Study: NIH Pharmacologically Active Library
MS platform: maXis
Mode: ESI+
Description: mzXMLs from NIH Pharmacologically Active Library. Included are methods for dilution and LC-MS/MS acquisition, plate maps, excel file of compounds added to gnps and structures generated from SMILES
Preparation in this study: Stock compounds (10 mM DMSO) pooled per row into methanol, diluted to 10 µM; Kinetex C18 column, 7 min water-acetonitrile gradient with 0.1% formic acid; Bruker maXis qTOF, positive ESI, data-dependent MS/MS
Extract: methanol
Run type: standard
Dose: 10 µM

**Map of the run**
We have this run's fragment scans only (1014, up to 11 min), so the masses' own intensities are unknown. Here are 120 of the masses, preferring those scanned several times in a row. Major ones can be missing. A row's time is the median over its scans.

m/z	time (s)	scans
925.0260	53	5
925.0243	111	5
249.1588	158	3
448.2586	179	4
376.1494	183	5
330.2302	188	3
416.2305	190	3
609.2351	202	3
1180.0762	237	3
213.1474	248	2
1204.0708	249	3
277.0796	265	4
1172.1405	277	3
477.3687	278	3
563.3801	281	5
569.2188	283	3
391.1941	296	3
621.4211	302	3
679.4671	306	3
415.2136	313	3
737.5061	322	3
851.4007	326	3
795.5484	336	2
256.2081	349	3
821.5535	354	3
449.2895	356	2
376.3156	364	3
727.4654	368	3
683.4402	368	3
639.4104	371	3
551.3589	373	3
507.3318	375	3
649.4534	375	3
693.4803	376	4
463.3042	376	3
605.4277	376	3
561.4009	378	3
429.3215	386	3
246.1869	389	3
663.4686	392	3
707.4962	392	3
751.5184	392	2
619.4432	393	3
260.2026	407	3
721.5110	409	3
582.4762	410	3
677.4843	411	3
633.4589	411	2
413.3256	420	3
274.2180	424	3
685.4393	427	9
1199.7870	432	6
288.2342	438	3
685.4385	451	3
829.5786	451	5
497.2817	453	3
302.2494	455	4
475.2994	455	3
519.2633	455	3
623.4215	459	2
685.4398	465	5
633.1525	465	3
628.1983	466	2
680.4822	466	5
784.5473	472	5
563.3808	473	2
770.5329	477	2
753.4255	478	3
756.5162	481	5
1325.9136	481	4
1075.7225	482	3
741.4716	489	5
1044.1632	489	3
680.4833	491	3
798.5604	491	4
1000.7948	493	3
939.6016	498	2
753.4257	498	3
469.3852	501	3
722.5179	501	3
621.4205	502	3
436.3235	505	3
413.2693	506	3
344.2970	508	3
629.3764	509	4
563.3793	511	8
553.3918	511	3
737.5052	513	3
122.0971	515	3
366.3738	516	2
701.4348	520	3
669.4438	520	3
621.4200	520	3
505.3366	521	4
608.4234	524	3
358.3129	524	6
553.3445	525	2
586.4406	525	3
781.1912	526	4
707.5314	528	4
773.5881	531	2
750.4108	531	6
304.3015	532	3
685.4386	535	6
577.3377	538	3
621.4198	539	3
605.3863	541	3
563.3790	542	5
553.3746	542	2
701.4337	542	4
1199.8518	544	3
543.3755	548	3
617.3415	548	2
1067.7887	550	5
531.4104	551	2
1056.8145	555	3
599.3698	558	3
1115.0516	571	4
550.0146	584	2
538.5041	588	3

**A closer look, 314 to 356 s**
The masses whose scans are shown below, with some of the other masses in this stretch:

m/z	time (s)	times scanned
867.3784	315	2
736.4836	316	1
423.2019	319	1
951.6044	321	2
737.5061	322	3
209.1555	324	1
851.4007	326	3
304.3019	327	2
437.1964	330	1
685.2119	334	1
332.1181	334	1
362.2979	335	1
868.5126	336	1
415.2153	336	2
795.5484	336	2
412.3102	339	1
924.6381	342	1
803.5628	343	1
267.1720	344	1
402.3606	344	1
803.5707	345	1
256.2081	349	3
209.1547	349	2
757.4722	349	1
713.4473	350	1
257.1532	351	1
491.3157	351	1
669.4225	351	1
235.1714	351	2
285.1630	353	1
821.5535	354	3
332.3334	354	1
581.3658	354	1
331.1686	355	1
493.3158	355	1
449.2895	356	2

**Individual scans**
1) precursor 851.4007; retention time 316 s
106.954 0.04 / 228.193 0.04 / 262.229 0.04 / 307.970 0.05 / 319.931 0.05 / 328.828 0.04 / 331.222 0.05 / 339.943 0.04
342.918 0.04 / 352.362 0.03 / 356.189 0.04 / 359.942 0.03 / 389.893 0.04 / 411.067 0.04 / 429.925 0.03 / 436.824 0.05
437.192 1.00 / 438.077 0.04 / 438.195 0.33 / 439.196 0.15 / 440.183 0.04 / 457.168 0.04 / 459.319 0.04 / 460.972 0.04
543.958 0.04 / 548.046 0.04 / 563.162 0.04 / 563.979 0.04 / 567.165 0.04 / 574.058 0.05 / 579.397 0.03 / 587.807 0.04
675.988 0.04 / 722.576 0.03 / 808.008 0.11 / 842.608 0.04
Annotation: Tentative composition C48H60NaO12+. This scan alone may not settle the call.
Fragment ions: m/z 331.222 C19H32NaO3+

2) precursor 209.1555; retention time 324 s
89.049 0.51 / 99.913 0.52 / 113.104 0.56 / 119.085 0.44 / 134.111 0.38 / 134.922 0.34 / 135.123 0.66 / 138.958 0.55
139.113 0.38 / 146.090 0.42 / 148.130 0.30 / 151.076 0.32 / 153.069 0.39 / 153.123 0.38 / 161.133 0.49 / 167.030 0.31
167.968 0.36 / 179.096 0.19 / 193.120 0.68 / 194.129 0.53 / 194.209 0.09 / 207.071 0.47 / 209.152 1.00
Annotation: Tentative composition C13H21O2+. This scan alone may not settle the call. Much of the strong signal is not assigned to this ion.

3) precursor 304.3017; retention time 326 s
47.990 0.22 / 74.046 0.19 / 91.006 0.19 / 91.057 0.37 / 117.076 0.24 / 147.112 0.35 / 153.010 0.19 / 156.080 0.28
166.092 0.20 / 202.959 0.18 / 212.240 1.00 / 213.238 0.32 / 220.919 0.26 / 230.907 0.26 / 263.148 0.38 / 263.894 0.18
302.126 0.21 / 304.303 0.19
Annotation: Tentative composition C21H38N+. Much of the strong signal is not assigned to this ion.

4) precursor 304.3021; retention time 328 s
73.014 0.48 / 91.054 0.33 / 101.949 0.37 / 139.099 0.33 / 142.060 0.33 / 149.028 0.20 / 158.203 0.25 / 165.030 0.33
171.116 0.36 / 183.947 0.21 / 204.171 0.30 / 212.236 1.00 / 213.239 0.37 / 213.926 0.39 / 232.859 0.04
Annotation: Tentative composition C21H38N+. Much of the strong signal is not assigned to this ion.

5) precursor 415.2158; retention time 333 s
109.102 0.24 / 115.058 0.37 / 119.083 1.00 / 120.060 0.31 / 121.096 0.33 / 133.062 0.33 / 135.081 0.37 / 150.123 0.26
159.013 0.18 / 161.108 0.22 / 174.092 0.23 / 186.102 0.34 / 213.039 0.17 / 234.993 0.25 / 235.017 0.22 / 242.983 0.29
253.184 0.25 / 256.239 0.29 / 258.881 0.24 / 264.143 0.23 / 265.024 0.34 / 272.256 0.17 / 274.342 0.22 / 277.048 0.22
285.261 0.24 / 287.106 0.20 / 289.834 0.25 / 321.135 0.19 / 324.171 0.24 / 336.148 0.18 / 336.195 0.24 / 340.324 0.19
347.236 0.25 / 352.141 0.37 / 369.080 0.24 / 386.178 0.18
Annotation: Tentative composition C24H31O6+. This scan alone may not settle the call. Much of the strong signal is not assigned to this ion.

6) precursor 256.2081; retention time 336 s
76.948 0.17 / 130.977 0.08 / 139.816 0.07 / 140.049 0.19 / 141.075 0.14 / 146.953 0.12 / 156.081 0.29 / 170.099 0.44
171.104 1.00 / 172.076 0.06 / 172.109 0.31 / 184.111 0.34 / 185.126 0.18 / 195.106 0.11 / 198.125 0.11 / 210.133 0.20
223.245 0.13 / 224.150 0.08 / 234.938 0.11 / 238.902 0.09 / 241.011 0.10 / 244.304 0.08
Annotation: Tentative composition C18H26N+. This scan alone may not settle the call.

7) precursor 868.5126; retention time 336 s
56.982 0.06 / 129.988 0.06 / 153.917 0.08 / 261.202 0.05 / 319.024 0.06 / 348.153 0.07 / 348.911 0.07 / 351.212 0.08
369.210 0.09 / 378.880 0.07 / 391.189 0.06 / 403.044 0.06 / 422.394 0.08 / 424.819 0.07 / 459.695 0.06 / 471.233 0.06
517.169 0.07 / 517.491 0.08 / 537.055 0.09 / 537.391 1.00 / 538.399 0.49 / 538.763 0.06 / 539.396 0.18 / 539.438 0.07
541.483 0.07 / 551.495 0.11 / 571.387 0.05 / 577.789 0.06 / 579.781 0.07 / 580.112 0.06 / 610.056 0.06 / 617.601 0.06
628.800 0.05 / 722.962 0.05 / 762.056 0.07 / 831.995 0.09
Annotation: Tentative composition C45H74NO15+. This scan alone may not settle the call.
Fragment ions: m/z 348.153 C11H26NO11+ | m/z 369.210 C16H33O9+ | m/z 391.189 C25H27O4+ | m/z 422.394 C27H52NO2+ | m/z 517.491 C35H65O2+ | m/z 537.391 C35H53O4+ | m/z 541.483 C33H65O5+ | m/z 551.495 C35H67O4+ | m/z 571.387 C31H55O9+

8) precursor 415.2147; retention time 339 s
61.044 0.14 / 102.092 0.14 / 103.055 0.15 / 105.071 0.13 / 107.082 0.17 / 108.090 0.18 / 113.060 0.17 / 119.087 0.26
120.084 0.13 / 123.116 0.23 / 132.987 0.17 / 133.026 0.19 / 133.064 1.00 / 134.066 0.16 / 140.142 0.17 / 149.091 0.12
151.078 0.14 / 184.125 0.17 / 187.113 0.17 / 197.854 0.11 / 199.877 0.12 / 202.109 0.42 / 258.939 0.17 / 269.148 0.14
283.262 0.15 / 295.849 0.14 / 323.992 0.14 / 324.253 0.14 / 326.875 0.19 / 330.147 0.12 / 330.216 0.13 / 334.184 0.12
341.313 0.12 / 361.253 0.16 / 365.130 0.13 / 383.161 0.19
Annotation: Tentative composition C24H31O6+. This scan alone may not settle the call. Much of the strong signal is not assigned to this ion.

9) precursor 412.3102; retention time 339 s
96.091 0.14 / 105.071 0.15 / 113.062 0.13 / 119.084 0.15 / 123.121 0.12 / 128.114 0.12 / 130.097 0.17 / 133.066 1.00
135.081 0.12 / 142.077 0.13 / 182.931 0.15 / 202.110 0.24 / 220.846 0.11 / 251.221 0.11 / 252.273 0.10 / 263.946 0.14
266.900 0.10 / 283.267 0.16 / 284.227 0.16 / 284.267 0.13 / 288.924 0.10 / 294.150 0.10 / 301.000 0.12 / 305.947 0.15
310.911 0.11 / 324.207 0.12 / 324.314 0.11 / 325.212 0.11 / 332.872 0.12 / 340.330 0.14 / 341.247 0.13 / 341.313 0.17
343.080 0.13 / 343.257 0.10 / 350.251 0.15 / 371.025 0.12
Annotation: Tentative composition C23H42NO5+. This scan alone may not settle the call. Much of the strong signal is not assigned to this ion.

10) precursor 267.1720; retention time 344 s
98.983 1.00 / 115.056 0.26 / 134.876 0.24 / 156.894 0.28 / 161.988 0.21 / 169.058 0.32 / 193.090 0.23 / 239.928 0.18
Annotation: Tentative composition C12H28O4P+. Much of the strong signal is not assigned to this ion.

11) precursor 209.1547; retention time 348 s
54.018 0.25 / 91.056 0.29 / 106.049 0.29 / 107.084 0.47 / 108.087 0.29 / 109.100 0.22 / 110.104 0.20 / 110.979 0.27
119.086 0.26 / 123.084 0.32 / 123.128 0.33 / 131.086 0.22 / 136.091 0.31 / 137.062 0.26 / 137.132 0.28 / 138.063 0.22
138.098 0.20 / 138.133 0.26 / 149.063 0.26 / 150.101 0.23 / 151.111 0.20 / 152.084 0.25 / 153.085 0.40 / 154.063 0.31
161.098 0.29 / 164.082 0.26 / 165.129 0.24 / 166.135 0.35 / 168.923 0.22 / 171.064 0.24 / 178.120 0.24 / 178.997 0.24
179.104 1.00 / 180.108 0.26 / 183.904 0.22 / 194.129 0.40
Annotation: Tentative composition C13H21O2+. This scan alone may not settle the call. Much of the strong signal is not assigned to this ion.

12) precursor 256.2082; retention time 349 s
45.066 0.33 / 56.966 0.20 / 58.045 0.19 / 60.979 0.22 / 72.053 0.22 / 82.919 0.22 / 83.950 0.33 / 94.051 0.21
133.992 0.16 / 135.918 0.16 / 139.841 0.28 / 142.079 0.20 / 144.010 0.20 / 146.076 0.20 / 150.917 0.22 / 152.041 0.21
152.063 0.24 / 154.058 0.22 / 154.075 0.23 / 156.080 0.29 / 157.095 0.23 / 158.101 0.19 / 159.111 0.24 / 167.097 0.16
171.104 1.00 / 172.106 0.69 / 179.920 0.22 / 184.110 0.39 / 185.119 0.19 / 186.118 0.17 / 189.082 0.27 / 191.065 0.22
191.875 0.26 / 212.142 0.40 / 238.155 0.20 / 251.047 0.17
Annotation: Tentative composition C18H26N+. This scan alone may not settle the call. Much of the strong signal is not assigned to this ion.

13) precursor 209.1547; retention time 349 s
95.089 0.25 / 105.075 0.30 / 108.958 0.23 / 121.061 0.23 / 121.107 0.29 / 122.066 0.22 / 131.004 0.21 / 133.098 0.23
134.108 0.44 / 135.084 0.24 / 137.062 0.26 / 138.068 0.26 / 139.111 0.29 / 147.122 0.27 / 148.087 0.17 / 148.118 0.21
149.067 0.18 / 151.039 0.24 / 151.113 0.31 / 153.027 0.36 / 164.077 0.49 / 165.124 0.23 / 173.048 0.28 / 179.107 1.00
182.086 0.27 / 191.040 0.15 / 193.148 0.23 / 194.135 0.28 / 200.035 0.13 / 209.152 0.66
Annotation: Tentative composition C13H21O2+. Much of the strong signal is not assigned to this ion.

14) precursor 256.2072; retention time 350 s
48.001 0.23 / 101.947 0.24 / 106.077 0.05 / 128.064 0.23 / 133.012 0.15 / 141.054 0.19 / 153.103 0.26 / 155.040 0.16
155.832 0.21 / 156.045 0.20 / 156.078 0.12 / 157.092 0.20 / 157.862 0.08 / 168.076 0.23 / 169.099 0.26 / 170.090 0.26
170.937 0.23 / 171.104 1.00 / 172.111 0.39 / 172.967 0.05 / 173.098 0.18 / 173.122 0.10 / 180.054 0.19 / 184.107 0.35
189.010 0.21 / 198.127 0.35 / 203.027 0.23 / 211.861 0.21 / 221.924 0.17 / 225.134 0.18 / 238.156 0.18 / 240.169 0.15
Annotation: Tentative composition C18H26N+. This scan alone may not settle the call. Much of the strong signal is not assigned to this ion.

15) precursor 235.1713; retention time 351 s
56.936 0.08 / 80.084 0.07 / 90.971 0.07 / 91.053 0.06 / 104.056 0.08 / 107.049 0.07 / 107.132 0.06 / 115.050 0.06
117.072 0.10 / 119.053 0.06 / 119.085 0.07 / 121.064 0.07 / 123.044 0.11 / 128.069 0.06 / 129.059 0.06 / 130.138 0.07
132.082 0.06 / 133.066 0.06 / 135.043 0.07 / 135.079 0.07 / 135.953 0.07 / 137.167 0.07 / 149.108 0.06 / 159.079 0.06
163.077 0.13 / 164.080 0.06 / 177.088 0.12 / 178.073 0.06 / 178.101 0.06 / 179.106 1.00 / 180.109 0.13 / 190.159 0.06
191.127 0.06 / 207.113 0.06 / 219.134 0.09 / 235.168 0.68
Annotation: Ion C15H23O2+, likely [M+H]+ of C15H22O2; structure open.
Fragment ions: m/z 91.053 C7H7+ (loss of C8H16O2) | m/z 107.049 C7H7O+ (loss of C8H16O) | m/z 119.085 C9H11+ (loss of C6H12O2) | m/z 121.064 C8H9O+ (loss of C7H14O) | m/z 123.044 C7H7O2+ (loss of C8H16) | m/z 135.043 C8H7O2+ (loss of C7H16) | m/z 135.079 C9H11O+ (loss of C6H12O) | m/z 163.077 C10H11O2+ (loss of C5H12) | m/z 179.106 C11H15O2+ (loss of C4H8) | m/z 235.168 C15H23O2+ precursor

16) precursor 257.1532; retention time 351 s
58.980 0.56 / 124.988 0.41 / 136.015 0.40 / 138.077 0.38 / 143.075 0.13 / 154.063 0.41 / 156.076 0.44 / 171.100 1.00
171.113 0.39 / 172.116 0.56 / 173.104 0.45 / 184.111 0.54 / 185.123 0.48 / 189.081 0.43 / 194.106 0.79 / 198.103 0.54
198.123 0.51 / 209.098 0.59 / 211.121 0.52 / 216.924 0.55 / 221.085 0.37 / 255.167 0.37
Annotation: Elutes with scan 15, and the two masses fit one molecule, C15H22O2, as [M+H]+ there and [M+Na]+ here. The ion is then C15H22NaO2+.

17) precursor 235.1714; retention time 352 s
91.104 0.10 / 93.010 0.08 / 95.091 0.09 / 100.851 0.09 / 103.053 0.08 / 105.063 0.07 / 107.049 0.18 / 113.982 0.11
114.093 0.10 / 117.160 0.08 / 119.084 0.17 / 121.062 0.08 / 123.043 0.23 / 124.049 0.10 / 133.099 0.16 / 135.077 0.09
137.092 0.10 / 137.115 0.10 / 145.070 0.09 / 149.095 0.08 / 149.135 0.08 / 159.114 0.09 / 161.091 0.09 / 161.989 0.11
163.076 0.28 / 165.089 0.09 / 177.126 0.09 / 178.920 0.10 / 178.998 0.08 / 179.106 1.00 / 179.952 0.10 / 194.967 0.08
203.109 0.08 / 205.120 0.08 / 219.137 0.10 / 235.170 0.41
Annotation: Tentative composition C15H23O2+.
Fragment ions: m/z 103.053 C8H7+ (loss of C7H16O2) | m/z 107.049 C7H7O+ (loss of C8H16O) | m/z 119.084 C9H11+ (loss of C6H12O2) | m/z 123.043 C7H7O2+ (loss of C8H16) | m/z 133.099 C10H13+ (loss of C5H10O2) | m/z 149.095 C10H13O+ (loss of C5H10O) | m/z 163.076 C10H11O2+ (loss of C5H12) | m/z 165.089 C10H13O2+ (loss of C5H10) | m/z 177.126 C12H17O+ (loss of C3H6O) | m/z 179.106 C11H15O2+ (loss of C4H8) | m/z 205.120 C13H17O2+ (loss of C2H6) | m/z 219.137 C14H19O2+ (loss of CH4) | m/z 235.170 C15H23O2+ precursor

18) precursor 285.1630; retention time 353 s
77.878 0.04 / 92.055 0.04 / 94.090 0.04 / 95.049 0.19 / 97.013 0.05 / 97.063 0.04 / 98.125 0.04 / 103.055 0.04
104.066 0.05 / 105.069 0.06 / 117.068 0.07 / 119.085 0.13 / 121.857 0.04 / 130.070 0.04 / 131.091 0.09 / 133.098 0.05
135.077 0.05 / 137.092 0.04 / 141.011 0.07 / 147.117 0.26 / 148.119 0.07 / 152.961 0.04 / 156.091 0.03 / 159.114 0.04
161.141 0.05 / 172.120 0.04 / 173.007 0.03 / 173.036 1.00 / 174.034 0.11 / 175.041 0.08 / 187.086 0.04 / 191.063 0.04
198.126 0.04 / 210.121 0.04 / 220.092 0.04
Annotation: Ion C15H26O3P+, likely [M+H]+ of C15H25O3P; structure open. This scan alone may not settle the call.
Fragment ions: m/z 105.069 C8H9+ (loss of C7H17O3P) | m/z 117.068 C9H9+ | m/z 119.085 C9H11+ (loss of C6H15O3P) | m/z 147.117 C11H15+ (loss of C4H11O3P) | m/z 173.036 C7H10O3P+ (loss of C8H16)

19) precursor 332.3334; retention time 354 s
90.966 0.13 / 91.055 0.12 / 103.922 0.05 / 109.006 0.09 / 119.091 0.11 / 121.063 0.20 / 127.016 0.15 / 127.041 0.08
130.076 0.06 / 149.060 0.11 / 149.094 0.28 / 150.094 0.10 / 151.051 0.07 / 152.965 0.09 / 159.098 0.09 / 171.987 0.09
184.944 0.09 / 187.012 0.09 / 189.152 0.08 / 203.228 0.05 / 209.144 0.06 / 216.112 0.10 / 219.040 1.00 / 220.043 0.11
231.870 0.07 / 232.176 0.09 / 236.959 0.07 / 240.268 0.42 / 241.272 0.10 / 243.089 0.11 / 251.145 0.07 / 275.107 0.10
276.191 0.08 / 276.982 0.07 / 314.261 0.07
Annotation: Tentative composition C23H42N+. Much of the strong signal is not assigned to this ion.

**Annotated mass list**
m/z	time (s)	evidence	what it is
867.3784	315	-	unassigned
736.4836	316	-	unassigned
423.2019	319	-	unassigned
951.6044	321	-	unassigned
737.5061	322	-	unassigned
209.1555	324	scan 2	tentatively C13H21O2+ (the spectrum may be mixed)
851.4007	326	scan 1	tentatively C48H60NaO12+
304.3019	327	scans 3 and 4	tentatively C21H38N+ (the spectrum may be mixed)
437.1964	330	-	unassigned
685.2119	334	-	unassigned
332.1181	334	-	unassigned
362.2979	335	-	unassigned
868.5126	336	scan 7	tentatively C45H74NO15+
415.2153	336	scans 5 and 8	tentatively C24H31O6+ (the spectrum may be mixed)
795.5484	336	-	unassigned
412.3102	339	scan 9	tentatively C23H42NO5+ (the spectrum may be mixed)
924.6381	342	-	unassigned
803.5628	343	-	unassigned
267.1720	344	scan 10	tentatively C12H28O4P+ (the spectrum may be mixed)
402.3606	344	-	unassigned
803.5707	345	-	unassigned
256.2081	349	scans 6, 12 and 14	tentatively C18H26N+
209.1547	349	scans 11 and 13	tentatively C13H21O2+ (the spectrum may be mixed)
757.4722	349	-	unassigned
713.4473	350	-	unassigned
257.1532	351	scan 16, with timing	probably [M+Na]+ of the molecule that gives 235.1714 (C15H22O2)
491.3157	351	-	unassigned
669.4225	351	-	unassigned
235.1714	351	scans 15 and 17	probably C15H22O2 [M+H]+
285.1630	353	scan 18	probably C15H25O3P [M+H]+
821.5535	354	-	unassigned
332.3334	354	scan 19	tentatively C23H42N+ (the spectrum may be mixed)
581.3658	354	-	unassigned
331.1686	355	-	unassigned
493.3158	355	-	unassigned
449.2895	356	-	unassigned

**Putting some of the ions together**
- At 351 s, 2 masses probably come from one molecule, C15H22O2: 235.1714 [M+H]+ and 257.1532 [M+Na]+.